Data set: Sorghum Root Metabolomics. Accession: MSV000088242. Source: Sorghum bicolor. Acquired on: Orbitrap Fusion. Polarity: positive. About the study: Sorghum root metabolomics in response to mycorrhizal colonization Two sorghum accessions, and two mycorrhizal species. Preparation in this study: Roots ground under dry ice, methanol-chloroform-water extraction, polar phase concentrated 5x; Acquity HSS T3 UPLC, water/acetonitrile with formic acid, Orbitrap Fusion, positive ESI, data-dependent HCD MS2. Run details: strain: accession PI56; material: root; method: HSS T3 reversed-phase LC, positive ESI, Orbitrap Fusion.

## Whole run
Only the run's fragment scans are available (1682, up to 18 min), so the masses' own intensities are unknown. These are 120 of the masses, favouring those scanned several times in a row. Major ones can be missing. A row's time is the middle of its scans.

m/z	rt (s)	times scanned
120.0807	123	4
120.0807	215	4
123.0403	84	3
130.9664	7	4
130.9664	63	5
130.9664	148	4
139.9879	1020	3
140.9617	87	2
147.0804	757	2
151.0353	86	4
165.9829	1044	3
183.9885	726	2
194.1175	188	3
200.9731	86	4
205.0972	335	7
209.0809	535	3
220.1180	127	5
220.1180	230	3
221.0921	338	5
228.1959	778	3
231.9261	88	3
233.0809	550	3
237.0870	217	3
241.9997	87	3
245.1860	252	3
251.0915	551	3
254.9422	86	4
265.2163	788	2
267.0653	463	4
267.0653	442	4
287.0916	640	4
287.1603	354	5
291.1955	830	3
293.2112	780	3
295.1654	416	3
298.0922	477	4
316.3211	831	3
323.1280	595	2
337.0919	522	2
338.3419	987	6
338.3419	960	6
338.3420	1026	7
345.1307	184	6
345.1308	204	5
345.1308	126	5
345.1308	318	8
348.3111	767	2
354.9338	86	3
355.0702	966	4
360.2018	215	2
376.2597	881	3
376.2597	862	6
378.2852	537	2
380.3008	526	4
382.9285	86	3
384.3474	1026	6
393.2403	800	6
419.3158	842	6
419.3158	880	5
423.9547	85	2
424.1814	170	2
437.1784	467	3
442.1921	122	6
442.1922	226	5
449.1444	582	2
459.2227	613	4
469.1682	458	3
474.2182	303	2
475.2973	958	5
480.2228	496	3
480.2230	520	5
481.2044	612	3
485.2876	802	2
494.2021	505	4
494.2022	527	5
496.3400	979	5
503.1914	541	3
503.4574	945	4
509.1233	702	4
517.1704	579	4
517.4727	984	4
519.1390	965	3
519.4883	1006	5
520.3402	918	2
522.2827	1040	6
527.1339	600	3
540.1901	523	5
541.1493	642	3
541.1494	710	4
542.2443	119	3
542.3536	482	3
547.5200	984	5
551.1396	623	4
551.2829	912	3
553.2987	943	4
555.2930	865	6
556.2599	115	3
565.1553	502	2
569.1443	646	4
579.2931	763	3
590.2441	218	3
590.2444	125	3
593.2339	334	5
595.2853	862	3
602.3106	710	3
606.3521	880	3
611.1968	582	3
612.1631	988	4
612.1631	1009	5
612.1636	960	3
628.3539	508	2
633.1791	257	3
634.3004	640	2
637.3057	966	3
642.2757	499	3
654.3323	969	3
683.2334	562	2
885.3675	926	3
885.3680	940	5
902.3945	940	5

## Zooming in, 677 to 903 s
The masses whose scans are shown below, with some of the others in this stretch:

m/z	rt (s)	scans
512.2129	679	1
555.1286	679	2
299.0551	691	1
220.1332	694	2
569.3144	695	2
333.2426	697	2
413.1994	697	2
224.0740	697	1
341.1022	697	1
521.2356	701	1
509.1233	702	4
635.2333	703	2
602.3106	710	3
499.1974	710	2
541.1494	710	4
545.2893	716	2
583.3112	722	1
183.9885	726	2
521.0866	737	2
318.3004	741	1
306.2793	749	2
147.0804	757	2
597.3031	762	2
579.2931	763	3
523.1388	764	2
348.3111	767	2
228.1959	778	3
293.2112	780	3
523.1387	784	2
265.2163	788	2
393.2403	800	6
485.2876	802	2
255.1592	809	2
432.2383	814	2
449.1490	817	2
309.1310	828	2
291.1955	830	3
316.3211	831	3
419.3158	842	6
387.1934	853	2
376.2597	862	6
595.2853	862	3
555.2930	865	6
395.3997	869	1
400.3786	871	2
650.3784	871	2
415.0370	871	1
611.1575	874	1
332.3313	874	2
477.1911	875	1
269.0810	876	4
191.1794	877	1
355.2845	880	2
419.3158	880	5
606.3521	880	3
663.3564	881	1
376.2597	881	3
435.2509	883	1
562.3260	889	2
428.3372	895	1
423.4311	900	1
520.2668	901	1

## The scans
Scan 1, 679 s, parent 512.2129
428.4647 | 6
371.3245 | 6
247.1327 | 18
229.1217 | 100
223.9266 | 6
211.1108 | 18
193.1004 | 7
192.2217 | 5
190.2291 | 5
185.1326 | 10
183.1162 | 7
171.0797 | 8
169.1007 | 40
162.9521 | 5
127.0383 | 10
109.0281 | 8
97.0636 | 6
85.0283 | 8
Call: C24H34NO11+; most likely C24H30O11 as [M+NH4]+. No structure assigned. (p = 0.96).
Peak formulas, by exact mass:
85.0283 C4H5O2+
97.0636 C6H9O+
109.0281 C6H5O2+
127.0383 C6H7O3+
169.1007 C13H13+
171.0797 C12H11O+
183.1162 C14H15+
185.1326 C14H17+
193.1004 C15H13+
211.1108 C15H15O+
229.1217 C15H17O2+
247.1327 C15H19O3+

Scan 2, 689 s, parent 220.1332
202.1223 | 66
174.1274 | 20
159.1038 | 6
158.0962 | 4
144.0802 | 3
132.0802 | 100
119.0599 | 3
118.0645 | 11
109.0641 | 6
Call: C13H18NO2+; most likely C13H17NO2 as [M+H]+. No structure assigned. (p = 0.99).
Peak formulas, by exact mass:
109.0641 C7H9O+
118.0645 C8H8N+
132.0802 C9H10N+ (C4H8O2 lost)
158.0962 C11H12N+ (C2H6O2 lost)
174.1274 C12H16N+ (CH2O2 lost)
202.1223 C13H16NO+ (H2O lost)

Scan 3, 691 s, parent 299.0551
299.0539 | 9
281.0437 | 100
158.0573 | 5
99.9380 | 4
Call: C16H11O6+; most likely C16H10O6 as [M+H]+. No structure assigned. (p = 0.88).
Chance of each structure for C16H10O6 [M+H]+:
3,8-dihydroxy-1-methylanthraquinone-2-carboxylic acid, Cc1c(C(=O)O)c(O)cc2c1C(=O)c1c(O)cccc1C2=O (0.27)
something else (0.73)
Peak formulas, by exact mass:
281.0437 C16H9O5+ (H2O lost)
299.0539 C16H11O6+ (precursor)

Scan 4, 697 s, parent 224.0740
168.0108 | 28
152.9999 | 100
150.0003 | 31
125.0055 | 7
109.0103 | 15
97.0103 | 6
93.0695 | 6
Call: C11H14NO2S+; most likely C11H13NO2S as [M+H]+. No structure assigned. (p = 0.72).
Chance of each structure for C11H13NO2S [M+H]+:
2-butyl-1-oxo-1,2-benzothiazol-3-one, CCCCN1C(=O)c2ccccc2S1=O (0.13)
2-tert-butyl-1-oxo-1,2-benzothiazol-3-one, CC(C)(C)N1C(=O)c2ccccc2S1=O (0.05)
something else (0.82)
Peak formulas, by exact mass:
93.0695 C7H9+
97.0103 C5H5S+
109.0103 C6H5S+
125.0055 C6H5OS+ (C5H9NO lost)
150.0003 C7H4NOS+ (C4H10O lost)
152.9999 C7H5O2S+ (C4H9N lost)
168.0108 C7H6NO2S+ (C4H8 lost)

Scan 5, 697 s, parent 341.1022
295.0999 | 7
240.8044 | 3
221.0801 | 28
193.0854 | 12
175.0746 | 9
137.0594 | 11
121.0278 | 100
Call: The ion is C19H17O6+. (p = 0.99).
Peak formulas, by exact mass:
121.0278 C7H5O2+
137.0594 C8H9O2+
175.0746 C11H11O2+
193.0854 C11H13O3+
221.0801 C12H13O4+

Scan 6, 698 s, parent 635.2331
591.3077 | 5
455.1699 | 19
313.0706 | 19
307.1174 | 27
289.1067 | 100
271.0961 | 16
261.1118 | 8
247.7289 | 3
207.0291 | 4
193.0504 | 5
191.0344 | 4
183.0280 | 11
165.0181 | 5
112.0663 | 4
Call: C31H39O14+; most likely C31H38O14 as [M+H]+. No structure assigned. (p = 0.83).
Peak formulas, by exact mass:
165.0181 C8H5O4+
183.0280 C8H7O5+
261.1118 C15H17O4+
271.0961 C16H15O4+
289.1067 C16H17O5+

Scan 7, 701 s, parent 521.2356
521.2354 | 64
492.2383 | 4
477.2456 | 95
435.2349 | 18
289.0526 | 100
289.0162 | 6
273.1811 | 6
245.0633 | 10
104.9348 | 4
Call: C25H38NaO10+; most likely C25H38O10 as [M+Na]+. No structure assigned. (p = 0.98).
Peak formulas, by exact mass:
273.1811 C16H26NaO2+
289.0162 C8H10NaO10+
289.0526 C9H14NaO9+
435.2349 C24H35O7+ (CH3NaO3 lost)
521.2354 C25H38NaO10+ (precursor)

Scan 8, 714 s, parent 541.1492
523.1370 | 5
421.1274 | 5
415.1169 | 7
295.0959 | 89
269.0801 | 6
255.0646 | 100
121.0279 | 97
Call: Best formula C31H24O9 as [M+H]+; not identified further.
Peak formulas, by exact mass:
121.0279 C7H5O2+
255.0646 C15H11O4+
269.0801 C16H13O4+
295.0959 C18H15O4+
415.1169 C25H19O6+
421.1274 C24H21O7+
523.1370 C31H23O8+ (H2O lost)

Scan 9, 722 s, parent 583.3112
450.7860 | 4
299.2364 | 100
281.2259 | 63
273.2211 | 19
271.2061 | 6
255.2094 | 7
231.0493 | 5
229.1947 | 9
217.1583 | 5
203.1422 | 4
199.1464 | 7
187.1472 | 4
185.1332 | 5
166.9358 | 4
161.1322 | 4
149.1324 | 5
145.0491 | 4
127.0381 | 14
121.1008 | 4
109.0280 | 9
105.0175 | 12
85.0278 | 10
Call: C30H47O11+; most likely C30H46O11 as [M+H]+. No structure assigned. (p = 0.96).
Peak formulas, by exact mass:
85.0278 C4H5O2+
105.0175 C3H5O4+
109.0280 C6H5O2+
121.1008 C9H13+
127.0381 C6H7O3+
145.0491 C6H9O4+
149.1324 C11H17+
161.1322 C12H17+
187.1472 C14H19+
199.1464 C15H19+
203.1422 C14H19O+
217.1583 C15H21O+
229.1947 C17H25+
231.0493 C9H11O7+
255.2094 C19H27+
273.2211 C19H29O+
281.2259 C21H29+
299.2364 C21H31O+

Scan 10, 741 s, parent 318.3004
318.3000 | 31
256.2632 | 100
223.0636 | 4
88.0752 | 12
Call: C18H40NO3+; most likely C18H39NO3 as [M+H]+. No structure assigned. (p = 0.77).
Peak formulas, by exact mass:
88.0752 C4H10NO+
256.2632 C16H34NO+ (C2H6O2 lost)
318.3000 C18H40NO3+ (precursor)

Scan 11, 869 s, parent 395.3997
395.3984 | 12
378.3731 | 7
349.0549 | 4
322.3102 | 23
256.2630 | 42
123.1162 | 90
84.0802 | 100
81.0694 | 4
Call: [M+H]+ of C25H50N2O; probably N-(2,2,6,6-tetramethylpiperidin-4-yl)hexadecanamide, CCCCCCCCCCCCCCCC(=O)NC1CC(C)(C)NC(C)(C)C1 or a near isomer. (p = 0.70).
Peak formulas, by exact mass:
81.0694 C6H9+
84.0802 C5H10N+
123.1162 C9H15+
256.2630 C16H34NO+
395.3984 C25H51N2O+ (precursor)

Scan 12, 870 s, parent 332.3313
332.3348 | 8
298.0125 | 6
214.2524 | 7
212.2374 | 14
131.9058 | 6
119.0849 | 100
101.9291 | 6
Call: [M]+ of C23H42N; probably dodecyl-[(4-ethylphenyl)methyl]-dimethylazanium, CCCCCCCCCCCC[N+](C)(C)Cc1ccc(CC)cc1 or a near isomer. (p = 0.71).
Peak formulas, by exact mass:
119.0849 C9H11+
214.2524 C14H32N+

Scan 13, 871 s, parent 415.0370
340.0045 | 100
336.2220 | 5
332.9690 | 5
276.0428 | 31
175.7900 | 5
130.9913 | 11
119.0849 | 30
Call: Losses from the precursor: C2H5NO2 to 340.0045. By mass alone: 119.0849 C9H11+.

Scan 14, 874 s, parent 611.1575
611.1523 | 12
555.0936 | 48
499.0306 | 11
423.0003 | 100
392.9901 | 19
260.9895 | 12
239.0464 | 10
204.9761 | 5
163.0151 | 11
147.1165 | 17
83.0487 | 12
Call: Losses from the precursor: C4H8 to 555.0936. By mass alone: 147.1165 C11H15+, 83.0487 C5H7O+.

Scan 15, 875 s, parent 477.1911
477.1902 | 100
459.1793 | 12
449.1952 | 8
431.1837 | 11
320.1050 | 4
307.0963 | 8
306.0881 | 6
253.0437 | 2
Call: Losses from the precursor: H2O to 459.1793, CO to 449.1952, CH2O2 to 431.1837.

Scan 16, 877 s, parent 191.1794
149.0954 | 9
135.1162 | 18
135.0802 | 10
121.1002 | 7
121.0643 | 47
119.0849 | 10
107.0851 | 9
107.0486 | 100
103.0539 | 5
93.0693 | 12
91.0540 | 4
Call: Tentative composition C14H23+. This spectrum alone may not be enough to confirm it. Much of the strong signal is not assigned to this ion.

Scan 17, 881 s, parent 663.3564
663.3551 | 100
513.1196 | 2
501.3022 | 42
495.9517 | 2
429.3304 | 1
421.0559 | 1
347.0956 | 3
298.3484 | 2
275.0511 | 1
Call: Tentative composition C30H56NaO14+.
Peak formulas, by exact mass:
347.0956 C14H19O10+
501.3022 C24H46NaO9+
663.3551 C30H56NaO14+ (precursor)

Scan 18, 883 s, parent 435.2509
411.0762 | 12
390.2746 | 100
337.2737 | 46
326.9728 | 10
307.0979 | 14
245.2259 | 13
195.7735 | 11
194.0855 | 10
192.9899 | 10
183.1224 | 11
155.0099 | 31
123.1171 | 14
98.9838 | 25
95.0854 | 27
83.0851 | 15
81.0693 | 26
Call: The ion is C21H40O7P+.

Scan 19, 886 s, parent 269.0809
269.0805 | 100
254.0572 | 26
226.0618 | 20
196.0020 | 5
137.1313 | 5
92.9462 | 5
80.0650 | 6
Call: C16H13O4+; most likely C16H12O4 as [M+H]+. No structure assigned. (p = 0.87).
Peak formulas, by exact mass:
226.0618 C14H10O3+•
254.0572 C15H10O4+•
269.0805 C16H13O4+ (precursor)

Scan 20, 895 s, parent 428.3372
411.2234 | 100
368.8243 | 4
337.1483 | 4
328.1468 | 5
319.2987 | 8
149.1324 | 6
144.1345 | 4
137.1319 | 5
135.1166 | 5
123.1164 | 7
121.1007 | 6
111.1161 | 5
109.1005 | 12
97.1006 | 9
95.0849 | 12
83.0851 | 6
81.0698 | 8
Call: Tentative composition C24H46NO5+. Much of the strong signal is not assigned to this ion.

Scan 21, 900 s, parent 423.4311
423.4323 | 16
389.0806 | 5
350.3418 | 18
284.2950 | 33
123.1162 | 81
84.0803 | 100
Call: [M+H]+ of C27H54N2O; probably N-(2,2,6,6-tetramethylpiperidin-4-yl)octadecanamide, CCCCCCCCCCCCCCCCCC(=O)NC1CC(C)(C)NC(C)(C)C1 or a near isomer. (p = 0.72).
Peak formulas, by exact mass:
84.0803 C5H10N+
123.1162 C9H15+
423.4323 C27H55N2O+ (precursor)

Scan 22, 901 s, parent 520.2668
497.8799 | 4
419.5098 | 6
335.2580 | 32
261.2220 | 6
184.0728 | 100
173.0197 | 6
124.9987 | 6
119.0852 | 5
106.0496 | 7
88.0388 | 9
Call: Probably LPS 18:3, C24H42NO9P, as [M+H]+. (p = 0.75).
Peak formulas, by exact mass:
88.0388 C3H6NO2+
106.0496 C3H8NO3+
119.0852 C9H11+
124.9987 C2H6O4P+
173.0197 C3H10O6P+
184.0728 C5H15NO4P+

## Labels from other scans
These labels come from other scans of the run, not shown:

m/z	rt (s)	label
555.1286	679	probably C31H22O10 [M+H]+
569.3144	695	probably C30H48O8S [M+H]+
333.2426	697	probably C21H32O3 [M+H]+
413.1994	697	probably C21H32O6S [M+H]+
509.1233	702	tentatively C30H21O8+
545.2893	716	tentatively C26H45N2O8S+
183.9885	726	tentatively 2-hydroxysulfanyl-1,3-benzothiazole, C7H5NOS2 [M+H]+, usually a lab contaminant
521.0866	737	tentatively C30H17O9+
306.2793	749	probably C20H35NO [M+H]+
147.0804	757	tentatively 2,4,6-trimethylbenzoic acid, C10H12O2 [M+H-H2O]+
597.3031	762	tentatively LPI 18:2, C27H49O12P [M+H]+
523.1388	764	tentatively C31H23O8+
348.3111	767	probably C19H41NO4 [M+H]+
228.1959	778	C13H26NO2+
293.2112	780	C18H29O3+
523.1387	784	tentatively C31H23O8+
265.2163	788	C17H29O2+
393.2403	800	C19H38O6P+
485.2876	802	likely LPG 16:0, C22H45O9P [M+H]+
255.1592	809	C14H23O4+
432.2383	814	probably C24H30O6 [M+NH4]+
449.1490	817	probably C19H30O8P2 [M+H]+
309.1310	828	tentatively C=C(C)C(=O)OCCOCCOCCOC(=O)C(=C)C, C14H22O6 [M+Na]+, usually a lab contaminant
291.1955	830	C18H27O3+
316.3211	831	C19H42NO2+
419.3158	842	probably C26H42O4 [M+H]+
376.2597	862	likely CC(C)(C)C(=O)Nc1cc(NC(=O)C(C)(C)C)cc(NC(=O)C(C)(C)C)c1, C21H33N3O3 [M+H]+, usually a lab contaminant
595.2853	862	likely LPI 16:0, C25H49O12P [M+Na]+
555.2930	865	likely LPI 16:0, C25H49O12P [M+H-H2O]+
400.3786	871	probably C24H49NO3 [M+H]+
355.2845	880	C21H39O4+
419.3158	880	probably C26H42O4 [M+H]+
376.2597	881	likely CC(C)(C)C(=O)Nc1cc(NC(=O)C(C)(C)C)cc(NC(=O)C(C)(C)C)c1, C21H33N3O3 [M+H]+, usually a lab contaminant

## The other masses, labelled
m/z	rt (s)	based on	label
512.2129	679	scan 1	probably C24H30O11 [M+NH4]+
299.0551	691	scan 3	probably C16H10O6 [M+H]+
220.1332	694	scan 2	probably C13H17NO2 [M+H]+
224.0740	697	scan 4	probably C11H13NO2S [M+H]+
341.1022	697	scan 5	C19H17O6+
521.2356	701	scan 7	probably C25H38O10 [M+Na]+
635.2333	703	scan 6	probably C31H38O14 [M+H]+
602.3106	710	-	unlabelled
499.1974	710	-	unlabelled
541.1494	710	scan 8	probably C31H24O9 [M+H]+
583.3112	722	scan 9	probably C30H46O11 [M+H]+
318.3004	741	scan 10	probably C18H39NO3 [M+H]+
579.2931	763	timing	probably [M+H-H2O]+ of the molecule that gives 597.3031 (tentatively LPI 18:2)
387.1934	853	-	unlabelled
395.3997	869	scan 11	likely N-(2,2,6,6-tetramethylpiperidin-4-yl)hexadecanamide or an isomer, C25H50N2O [M+H]+, usually a lab contaminant
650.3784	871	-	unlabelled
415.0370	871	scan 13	unlabelled
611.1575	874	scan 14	unlabelled
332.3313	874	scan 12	likely dodecyl-[(4-ethylphenyl)methyl]-dimethylazanium or an isomer, C23H42N [M]+, usually a lab contaminant
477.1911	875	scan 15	unlabelled
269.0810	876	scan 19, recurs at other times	probably C16H12O4 [M+H]+ (perhaps background, or a peak's tail)
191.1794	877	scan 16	tentatively C14H23+ (the spectrum may be mixed)
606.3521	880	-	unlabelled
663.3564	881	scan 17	tentatively C30H56NaO14+
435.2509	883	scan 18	probably C21H40O7P+
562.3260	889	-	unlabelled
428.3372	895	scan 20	tentatively C24H46NO5+ (the spectrum may be mixed)
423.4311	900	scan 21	likely N-(2,2,6,6-tetramethylpiperidin-4-yl)octadecanamide or an isomer, C27H54N2O [M+H]+, usually a lab contaminant
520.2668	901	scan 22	likely LPS 18:3, C24H42NO9P [M+H]+

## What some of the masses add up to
- At 762 s, 2 masses probably come from one molecule, tentatively LPI 18:2 (C27H49O12P): 597.3031 [M+H]+ and 579.2931 [M+H-H2O]+.